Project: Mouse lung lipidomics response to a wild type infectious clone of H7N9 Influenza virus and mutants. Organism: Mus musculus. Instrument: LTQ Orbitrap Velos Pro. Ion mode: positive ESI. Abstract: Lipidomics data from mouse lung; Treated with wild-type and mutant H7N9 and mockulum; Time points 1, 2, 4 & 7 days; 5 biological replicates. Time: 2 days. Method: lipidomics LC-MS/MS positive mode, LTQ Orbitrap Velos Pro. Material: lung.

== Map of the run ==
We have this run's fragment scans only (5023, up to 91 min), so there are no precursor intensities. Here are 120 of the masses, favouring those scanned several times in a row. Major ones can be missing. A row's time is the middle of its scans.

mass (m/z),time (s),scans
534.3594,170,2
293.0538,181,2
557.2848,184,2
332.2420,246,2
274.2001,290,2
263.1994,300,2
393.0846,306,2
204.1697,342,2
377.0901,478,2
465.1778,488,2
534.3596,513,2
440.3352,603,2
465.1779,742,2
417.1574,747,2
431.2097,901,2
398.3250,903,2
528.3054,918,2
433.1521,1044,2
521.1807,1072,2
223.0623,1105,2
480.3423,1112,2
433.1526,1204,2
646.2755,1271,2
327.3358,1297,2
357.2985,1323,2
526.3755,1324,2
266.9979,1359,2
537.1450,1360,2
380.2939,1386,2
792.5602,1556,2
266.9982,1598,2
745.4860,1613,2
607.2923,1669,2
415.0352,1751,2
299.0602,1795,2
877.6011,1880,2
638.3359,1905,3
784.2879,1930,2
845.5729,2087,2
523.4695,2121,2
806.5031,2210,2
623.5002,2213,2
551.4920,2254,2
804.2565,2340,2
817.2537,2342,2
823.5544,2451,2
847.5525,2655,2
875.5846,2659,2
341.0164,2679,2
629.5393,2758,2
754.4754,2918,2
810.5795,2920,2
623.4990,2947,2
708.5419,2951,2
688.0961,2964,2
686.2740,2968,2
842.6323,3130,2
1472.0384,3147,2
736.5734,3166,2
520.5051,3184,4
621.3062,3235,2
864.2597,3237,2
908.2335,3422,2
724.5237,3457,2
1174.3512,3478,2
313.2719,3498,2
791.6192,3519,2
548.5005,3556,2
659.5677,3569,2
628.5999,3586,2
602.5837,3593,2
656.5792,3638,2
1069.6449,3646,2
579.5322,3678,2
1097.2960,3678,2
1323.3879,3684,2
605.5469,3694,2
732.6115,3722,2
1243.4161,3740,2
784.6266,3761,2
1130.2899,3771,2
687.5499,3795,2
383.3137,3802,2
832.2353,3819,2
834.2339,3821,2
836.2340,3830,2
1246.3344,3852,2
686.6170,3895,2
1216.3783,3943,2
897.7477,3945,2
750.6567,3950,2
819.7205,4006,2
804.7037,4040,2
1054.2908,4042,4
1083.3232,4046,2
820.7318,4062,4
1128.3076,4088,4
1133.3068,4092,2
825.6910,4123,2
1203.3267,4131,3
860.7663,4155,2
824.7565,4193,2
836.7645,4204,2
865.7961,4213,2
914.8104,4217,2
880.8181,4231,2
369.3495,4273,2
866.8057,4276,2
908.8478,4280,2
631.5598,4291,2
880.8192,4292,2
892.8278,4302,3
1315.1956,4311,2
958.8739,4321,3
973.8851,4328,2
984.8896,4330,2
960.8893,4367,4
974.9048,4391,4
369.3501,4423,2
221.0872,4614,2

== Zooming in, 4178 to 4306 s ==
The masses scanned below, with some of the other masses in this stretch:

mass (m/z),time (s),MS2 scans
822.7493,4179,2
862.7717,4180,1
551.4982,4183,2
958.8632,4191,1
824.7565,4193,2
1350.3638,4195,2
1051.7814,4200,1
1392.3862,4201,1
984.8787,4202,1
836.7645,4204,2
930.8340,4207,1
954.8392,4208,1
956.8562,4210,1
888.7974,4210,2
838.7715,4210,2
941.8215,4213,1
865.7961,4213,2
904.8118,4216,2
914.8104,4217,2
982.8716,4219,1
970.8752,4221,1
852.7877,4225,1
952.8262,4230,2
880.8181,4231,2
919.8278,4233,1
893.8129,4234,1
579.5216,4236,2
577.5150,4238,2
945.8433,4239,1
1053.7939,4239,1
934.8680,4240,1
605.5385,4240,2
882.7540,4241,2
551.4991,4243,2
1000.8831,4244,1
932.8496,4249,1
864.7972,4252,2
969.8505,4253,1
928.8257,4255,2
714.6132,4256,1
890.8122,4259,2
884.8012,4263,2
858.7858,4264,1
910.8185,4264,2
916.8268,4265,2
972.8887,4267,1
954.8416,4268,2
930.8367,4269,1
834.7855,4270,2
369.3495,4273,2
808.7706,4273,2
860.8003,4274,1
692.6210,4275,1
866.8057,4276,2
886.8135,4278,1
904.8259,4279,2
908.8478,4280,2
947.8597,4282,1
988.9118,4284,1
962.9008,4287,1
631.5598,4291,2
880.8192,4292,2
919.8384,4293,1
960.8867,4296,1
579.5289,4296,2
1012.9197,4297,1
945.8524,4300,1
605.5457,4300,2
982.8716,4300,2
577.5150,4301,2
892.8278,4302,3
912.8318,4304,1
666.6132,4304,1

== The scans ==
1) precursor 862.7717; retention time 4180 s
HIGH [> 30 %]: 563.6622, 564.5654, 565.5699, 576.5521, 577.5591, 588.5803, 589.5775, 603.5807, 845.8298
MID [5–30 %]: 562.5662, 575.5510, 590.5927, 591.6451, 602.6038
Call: Tentative composition C54H102NO6+. What was isolated is the M+2 isotope of that ion.

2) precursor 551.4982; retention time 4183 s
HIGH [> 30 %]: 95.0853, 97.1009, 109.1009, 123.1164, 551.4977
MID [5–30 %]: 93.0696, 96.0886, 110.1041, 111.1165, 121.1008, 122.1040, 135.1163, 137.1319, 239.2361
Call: Small ions: 137.1319 C10H17+, 135.1163 C10H15+, 123.1164 C9H15+, 121.1008 C9H13+, 111.1165 C8H15+, 109.1009 C8H13+, 97.1009 C7H13+, 95.0853 C7H11+, 93.0696 C7H9+. Formula candidates: C35H67O4+, score 0.21. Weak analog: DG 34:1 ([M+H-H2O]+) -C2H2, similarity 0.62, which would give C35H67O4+.

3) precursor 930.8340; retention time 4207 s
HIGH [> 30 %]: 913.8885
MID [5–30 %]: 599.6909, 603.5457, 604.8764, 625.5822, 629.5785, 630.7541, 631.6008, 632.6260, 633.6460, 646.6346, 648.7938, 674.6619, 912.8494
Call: Tentative composition C59H110NO6+. What was isolated is the M+2 isotope of that ion.

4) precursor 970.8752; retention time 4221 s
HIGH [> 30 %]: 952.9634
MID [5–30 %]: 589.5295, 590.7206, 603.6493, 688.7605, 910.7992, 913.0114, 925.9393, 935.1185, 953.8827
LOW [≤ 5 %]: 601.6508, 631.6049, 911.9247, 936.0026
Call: Tentative composition C62H116NO6+.

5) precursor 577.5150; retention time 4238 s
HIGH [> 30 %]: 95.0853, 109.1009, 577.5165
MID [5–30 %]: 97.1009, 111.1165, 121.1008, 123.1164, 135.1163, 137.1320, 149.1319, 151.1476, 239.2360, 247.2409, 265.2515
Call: The ion is C37H69O4+. Class: Glycerolipids.
Fragment ions:
- m/z 95.0853 C7H11+
- m/z 97.1009 C7H13+
- m/z 109.1009 C8H13+
- m/z 111.1165 C8H15+
- m/z 121.1008 C9H13+
- m/z 123.1164 C9H15+
- m/z 135.1163 C10H15+
- m/z 137.1320 C10H17+
- m/z 149.1319 C11H17+
- m/z 151.1476 C11H19+
- m/z 239.2360 C16H31O+
- m/z 247.2409 C18H31+
- m/z 265.2515 C18H33O+
- m/z 577.5165 C37H69O4+ (precursor)

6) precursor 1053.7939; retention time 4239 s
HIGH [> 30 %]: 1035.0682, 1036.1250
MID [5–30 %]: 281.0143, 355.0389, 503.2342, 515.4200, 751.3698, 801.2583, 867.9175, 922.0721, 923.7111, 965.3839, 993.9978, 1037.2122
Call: Tentative composition C63H110N2O8P+.

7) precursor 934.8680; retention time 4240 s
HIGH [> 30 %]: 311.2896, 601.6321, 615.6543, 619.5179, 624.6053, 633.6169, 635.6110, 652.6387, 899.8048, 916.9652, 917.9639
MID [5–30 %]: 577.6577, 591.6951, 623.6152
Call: Tentative composition C59H114NO6+. What was isolated is the M+2 isotope of that ion.

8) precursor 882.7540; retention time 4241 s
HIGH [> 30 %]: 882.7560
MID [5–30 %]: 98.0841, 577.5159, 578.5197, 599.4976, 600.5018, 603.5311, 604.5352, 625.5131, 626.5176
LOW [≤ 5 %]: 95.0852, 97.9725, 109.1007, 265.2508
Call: Tentative composition C55H102NaO6+.

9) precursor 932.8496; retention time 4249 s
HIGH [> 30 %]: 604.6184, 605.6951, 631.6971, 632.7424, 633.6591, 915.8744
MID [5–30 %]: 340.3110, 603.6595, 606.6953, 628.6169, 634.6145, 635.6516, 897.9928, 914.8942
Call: Tentative composition C59H112NO6+. What was isolated is the M+2 isotope of that ion.

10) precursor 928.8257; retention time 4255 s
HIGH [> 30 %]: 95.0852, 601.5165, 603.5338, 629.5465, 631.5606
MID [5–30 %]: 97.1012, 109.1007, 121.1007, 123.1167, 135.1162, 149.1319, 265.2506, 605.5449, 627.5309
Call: Lipid: TG 56:4 (C59H106O6, [M+NH4]+). Only the total of carbons and double bonds is known.
Fragment ions:
- m/z 95.0852 C7H11+
- m/z 97.1012 C7H13+
- m/z 109.1007 C8H13+
- m/z 121.1007 C9H13+
- m/z 123.1167 C9H15+
- m/z 135.1162 C10H15+
- m/z 149.1319 C11H17+
- m/z 265.2506 C18H33O+
- m/z 601.5165 C39H69O4+
- m/z 603.5338 C39H71O4+
- m/z 627.5309 C41H71O4+
- m/z 629.5465 C41H73O4+

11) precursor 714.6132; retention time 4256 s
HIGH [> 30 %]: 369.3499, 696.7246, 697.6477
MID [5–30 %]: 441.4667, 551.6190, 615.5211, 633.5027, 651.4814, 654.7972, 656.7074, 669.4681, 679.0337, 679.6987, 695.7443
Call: Lipid: CE 22:6 (C49H76O2, [M+NH4]+).
Fragment ions:
- m/z 369.3499 C27H45+
- m/z 441.4667 C29H61O2+

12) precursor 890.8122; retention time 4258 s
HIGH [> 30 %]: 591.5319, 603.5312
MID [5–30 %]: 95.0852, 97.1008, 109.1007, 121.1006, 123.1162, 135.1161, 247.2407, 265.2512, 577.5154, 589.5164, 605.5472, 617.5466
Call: Lipid: TG 53:2 (C56H104O6, [M+NH4]+).
Fragment ions:
- m/z 95.0852 C7H11+
- m/z 97.1008 C7H13+
- m/z 109.1007 C8H13+
- m/z 121.1006 C9H13+
- m/z 123.1162 C9H15+
- m/z 135.1161 C10H15+
- m/z 247.2407 C18H31+
- m/z 265.2512 C18H33O+
- m/z 577.5154 C37H69O4+
- m/z 589.5164 C38H69O4+
- m/z 591.5319 C38H71O4+
- m/z 603.5312 C39H71O4+
- m/z 605.5472 C39H73O4+
- m/z 617.5466 C40H73O4+

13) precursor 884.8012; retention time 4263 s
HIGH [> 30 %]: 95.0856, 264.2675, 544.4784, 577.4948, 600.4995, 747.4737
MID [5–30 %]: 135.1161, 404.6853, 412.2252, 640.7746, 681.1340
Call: The ion is C57H106NO5+.
Fragment ions:
- m/z 95.0856 C7H11+
- m/z 135.1161 C10H15+
- m/z 264.2675 C18H34N+
- m/z 600.4995 C38H66NO4+

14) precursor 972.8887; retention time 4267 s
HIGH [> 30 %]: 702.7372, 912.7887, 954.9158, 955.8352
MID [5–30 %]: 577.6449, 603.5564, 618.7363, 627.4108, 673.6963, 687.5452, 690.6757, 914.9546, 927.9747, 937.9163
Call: Tentative composition C62H118NO6+.

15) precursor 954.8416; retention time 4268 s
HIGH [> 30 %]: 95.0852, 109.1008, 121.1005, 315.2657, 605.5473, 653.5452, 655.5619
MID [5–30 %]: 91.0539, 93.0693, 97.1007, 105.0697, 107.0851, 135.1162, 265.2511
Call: Level 3: TG 58:5 | C61H108O6 | [M+NH4]+. Only the total of carbons and double bonds is known.
Fragment ions:
- m/z 91.0539 C7H7+
- m/z 93.0693 C7H9+
- m/z 95.0852 C7H11+
- m/z 97.1007 C7H13+
- m/z 105.0697 C8H9+
- m/z 107.0851 C8H11+
- m/z 109.1008 C8H13+
- m/z 121.1005 C9H13+
- m/z 135.1162 C10H15+
- m/z 265.2511 C18H33O+
- m/z 315.2657 C22H35O+
- m/z 605.5473 C39H73O4+
- m/z 653.5452 C43H73O4+
- m/z 655.5619 C43H75O4+

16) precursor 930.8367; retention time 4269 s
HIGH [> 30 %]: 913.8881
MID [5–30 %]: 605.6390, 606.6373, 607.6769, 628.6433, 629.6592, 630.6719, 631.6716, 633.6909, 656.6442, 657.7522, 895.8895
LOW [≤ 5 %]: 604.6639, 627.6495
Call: Tentative composition C59H110NO6+. What was isolated is the M+2 isotope of that ion.

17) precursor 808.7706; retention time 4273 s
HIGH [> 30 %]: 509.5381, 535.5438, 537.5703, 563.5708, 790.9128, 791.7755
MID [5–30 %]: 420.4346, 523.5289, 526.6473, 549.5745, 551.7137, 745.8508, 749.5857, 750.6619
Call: Tentative composition C51H102NO5+.

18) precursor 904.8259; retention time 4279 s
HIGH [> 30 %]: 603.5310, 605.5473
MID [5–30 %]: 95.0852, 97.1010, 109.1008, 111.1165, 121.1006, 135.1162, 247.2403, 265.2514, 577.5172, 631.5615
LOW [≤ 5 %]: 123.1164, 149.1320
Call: triacylglycerol; TG 54:2; C57H106O6; [M+NH4]+.
Fragment ions:
- m/z 95.0852 C7H11+
- m/z 97.1010 C7H13+
- m/z 109.1008 C8H13+
- m/z 111.1165 C8H15+
- m/z 121.1006 C9H13+
- m/z 123.1164 C9H15+
- m/z 135.1162 C10H15+
- m/z 149.1320 C11H17+
- m/z 247.2403 C18H31+
- m/z 265.2514 C18H33O+
- m/z 577.5172 C37H69O4+
- m/z 603.5310 C39H71O4+
- m/z 605.5473 C39H73O4+
- m/z 631.5615 C41H75O4+

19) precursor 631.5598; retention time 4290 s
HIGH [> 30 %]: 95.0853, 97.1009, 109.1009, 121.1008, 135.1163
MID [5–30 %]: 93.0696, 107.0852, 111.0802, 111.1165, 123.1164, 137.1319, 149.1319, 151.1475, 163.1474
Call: Tentative composition C41H75O4+.
Fragment ions:
- m/z 93.0696 C7H9+
- m/z 95.0853 C7H11+
- m/z 97.1009 C7H13+
- m/z 107.0852 C8H11+
- m/z 109.1009 C8H13+
- m/z 111.0802 C7H11O+
- m/z 111.1165 C8H15+
- m/z 121.1008 C9H13+
- m/z 123.1164 C9H15+
- m/z 135.1163 C10H15+
- m/z 137.1319 C10H17+
- m/z 149.1319 C11H17+
- m/z 151.1475 C11H19+
- m/z 163.1474 C12H19+

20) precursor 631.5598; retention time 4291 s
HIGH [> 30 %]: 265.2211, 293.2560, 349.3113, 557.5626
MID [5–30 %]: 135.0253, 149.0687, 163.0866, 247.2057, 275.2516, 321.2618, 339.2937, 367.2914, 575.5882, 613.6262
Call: The ion is C41H75O4+. A better scan would help confirm this.

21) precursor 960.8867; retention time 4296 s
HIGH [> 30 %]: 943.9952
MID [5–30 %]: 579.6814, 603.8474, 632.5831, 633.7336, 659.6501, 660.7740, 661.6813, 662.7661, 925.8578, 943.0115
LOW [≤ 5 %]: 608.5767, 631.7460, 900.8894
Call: Tentative composition C61H118NO6+. A better scan would help confirm this. Much of the strong signal is not assigned to this ion.

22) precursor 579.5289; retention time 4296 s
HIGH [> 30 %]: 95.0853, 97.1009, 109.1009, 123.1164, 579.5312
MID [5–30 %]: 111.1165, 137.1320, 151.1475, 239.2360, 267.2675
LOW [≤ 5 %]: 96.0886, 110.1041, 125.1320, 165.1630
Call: Tentative composition C37H71O4+.
Fragment ions:
- m/z 95.0853 C7H11+
- m/z 97.1009 C7H13+
- m/z 109.1009 C8H13+
- m/z 111.1165 C8H15+
- m/z 123.1164 C9H15+
- m/z 125.1320 C9H17+
- m/z 137.1320 C10H17+
- m/z 151.1475 C11H19+
- m/z 165.1630 C12H21+
- m/z 239.2360 C16H31O+
- m/z 267.2675 C18H35O+
- m/z 579.5312 C37H71O4+ (precursor)

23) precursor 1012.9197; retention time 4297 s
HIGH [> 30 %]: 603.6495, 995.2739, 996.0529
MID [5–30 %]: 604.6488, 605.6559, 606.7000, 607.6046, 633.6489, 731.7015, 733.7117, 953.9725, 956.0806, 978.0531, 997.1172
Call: Tentative composition C65H122NO6+. Much of the strong signal is not assigned to this ion.

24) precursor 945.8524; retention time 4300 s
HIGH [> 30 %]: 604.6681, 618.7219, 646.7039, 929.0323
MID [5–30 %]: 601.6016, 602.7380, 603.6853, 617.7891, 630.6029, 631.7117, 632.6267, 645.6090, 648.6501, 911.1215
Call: Tentative composition C59H113N2O6+. This ion alone may not settle the call.

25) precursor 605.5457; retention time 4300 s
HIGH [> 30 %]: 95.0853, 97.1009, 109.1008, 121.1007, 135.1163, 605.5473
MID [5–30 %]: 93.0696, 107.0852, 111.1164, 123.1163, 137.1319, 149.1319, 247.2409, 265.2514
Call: The ion is C39H73O4+. Class: Glycerolipids.
Fragment ions:
- m/z 93.0696 C7H9+
- m/z 95.0853 C7H11+
- m/z 97.1009 C7H13+
- m/z 107.0852 C8H11+
- m/z 109.1008 C8H13+
- m/z 111.1164 C8H15+
- m/z 121.1007 C9H13+
- m/z 123.1163 C9H15+
- m/z 135.1163 C10H15+
- m/z 137.1319 C10H17+
- m/z 149.1319 C11H17+
- m/z 247.2409 C18H31+
- m/z 265.2514 C18H33O+
- m/z 605.5473 C39H73O4+ (precursor)

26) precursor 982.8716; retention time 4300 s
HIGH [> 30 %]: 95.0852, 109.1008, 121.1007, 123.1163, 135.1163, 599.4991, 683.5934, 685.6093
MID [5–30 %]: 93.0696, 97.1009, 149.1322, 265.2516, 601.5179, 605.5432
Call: triacylglycerol; TG 60:5; C63H112O6; [M+NH4]+.
Fragment ions:
- m/z 93.0696 C7H9+
- m/z 95.0852 C7H11+
- m/z 97.1009 C7H13+
- m/z 109.1008 C8H13+
- m/z 121.1007 C9H13+
- m/z 123.1163 C9H15+
- m/z 135.1163 C10H15+
- m/z 149.1322 C11H17+
- m/z 265.2516 C18H33O+
- m/z 599.4991 C39H67O4+
- m/z 601.5179 C39H69O4+
- m/z 683.5934 C45H79O4+
- m/z 685.6093 C45H81O4+

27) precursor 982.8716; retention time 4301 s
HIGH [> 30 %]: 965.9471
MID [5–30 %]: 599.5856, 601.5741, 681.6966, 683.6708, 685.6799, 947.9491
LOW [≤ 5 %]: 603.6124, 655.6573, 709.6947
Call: Tentative composition C63H116NO6+. Much of the strong signal is not assigned to this ion.

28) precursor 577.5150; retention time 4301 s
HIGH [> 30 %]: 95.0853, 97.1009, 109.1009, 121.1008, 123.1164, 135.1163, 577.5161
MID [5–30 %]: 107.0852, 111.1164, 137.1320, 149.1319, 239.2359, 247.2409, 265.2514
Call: The ion is C37H69O4+. Class: Glycerolipids.
Fragment ions:
- m/z 95.0853 C7H11+
- m/z 97.1009 C7H13+
- m/z 107.0852 C8H11+
- m/z 109.1009 C8H13+
- m/z 111.1164 C8H15+
- m/z 121.1008 C9H13+
- m/z 123.1164 C9H15+
- m/z 135.1163 C10H15+
- m/z 137.1320 C10H17+
- m/z 149.1319 C11H17+
- m/z 239.2359 C16H31O+
- m/z 247.2409 C18H31+
- m/z 265.2514 C18H33O+
- m/z 577.5161 C37H69O4+ (precursor)

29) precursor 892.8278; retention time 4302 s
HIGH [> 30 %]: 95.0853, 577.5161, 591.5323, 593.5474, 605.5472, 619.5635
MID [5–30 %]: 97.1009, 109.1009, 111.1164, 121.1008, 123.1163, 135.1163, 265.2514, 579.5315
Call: triacylglycerol; TG 53:1; C56H106O6; [M+NH4]+. Sum composition; the individual chains are not resolved.
Fragment ions:
- m/z 95.0853 C7H11+
- m/z 97.1009 C7H13+
- m/z 109.1009 C8H13+
- m/z 111.1164 C8H15+
- m/z 121.1008 C9H13+
- m/z 123.1163 C9H15+
- m/z 135.1163 C10H15+
- m/z 265.2514 C18H33O+
- m/z 577.5161 C37H69O4+
- m/z 579.5315 C37H71O4+
- m/z 591.5323 C38H71O4+
- m/z 593.5474 C38H73O4+
- m/z 605.5472 C39H73O4+
- m/z 619.5635 C40H75O4+

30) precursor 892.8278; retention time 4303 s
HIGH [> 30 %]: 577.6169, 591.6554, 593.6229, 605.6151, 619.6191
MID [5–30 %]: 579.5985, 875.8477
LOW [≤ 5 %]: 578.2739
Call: Tentative composition C56H110NO6+.

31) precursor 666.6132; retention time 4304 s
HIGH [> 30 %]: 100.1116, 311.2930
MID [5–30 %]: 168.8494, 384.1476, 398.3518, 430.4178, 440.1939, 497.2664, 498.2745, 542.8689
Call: Tentative composition C45H80NO2+. This ion alone may not settle the call.
Fragment ions:
- m/z 311.2930 C20H39O2+

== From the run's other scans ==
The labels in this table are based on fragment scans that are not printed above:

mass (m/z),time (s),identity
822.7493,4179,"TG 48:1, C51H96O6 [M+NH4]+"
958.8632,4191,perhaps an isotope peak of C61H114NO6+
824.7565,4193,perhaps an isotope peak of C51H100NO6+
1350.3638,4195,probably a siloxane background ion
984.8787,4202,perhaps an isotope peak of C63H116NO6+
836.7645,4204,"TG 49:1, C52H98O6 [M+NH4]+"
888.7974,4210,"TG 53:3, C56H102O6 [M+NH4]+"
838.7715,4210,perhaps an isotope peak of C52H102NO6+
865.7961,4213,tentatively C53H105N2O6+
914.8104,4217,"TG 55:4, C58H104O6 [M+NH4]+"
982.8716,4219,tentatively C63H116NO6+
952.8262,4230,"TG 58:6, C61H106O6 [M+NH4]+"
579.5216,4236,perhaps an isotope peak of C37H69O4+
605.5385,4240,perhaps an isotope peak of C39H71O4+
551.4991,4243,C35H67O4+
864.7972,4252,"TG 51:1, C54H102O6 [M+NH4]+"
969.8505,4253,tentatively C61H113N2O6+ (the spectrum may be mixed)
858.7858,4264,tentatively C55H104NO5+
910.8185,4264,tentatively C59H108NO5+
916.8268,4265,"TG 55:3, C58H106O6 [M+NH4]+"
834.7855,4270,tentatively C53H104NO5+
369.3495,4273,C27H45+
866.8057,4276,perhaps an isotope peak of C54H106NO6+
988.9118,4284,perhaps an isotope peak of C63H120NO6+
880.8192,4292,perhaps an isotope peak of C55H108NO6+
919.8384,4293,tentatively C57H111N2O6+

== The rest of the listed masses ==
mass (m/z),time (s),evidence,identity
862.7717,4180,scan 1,perhaps an isotope peak of C54H102NO6+
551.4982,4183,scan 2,unknown
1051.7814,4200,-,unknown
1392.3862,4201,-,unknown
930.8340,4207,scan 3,perhaps an isotope peak of C59H110NO6+
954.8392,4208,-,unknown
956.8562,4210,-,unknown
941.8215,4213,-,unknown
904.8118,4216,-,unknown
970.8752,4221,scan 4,tentatively C62H116NO6+
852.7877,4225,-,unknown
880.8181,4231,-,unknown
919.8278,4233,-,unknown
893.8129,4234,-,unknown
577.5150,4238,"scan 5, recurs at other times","C37H69O4+ (perhaps background, or a peak's tail)"
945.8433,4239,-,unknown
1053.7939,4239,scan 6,tentatively C63H110N2O8P+
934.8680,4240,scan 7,perhaps an isotope peak of C59H114NO6+
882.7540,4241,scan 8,perhaps an isotope peak of C55H102NaO6+
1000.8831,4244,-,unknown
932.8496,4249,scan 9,perhaps an isotope peak of C59H112NO6+
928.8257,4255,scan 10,"TG 56:4, C59H106O6 [M+NH4]+"
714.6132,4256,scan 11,"CE 22:6, C49H76O2 [M+NH4]+"
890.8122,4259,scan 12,"TG 53:2, C56H104O6 [M+NH4]+"
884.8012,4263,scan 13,C57H106NO5+
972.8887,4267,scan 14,tentatively C62H118NO6+
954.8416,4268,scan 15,"TG 58:5, C61H108O6 [M+NH4]+"
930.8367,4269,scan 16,perhaps an isotope peak of C59H110NO6+
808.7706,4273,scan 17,tentatively C51H102NO5+
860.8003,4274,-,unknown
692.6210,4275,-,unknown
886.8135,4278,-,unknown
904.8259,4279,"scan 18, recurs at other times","TG 54:2, C57H106O6 [M+NH4]+ (perhaps background, or a peak's tail)"
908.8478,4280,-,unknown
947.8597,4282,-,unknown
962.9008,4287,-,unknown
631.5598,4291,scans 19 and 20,tentatively C41H75O4+
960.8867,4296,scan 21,tentatively C61H118NO6+ (the spectrum may be mixed)
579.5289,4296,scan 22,tentatively C37H71O4+
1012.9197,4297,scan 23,tentatively C65H122NO6+ (the spectrum may be mixed)
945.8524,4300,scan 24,tentatively C59H113N2O6+
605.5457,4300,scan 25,C39H73O4+
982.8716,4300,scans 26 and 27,"TG 60:5, C63H112O6 [M+NH4]+"
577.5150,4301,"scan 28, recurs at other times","C37H69O4+ (perhaps background, or a peak's tail)"
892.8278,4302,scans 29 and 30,"TG 53:1, C56H106O6 [M+NH4]+"
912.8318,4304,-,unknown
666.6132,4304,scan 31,tentatively C45H80NO2+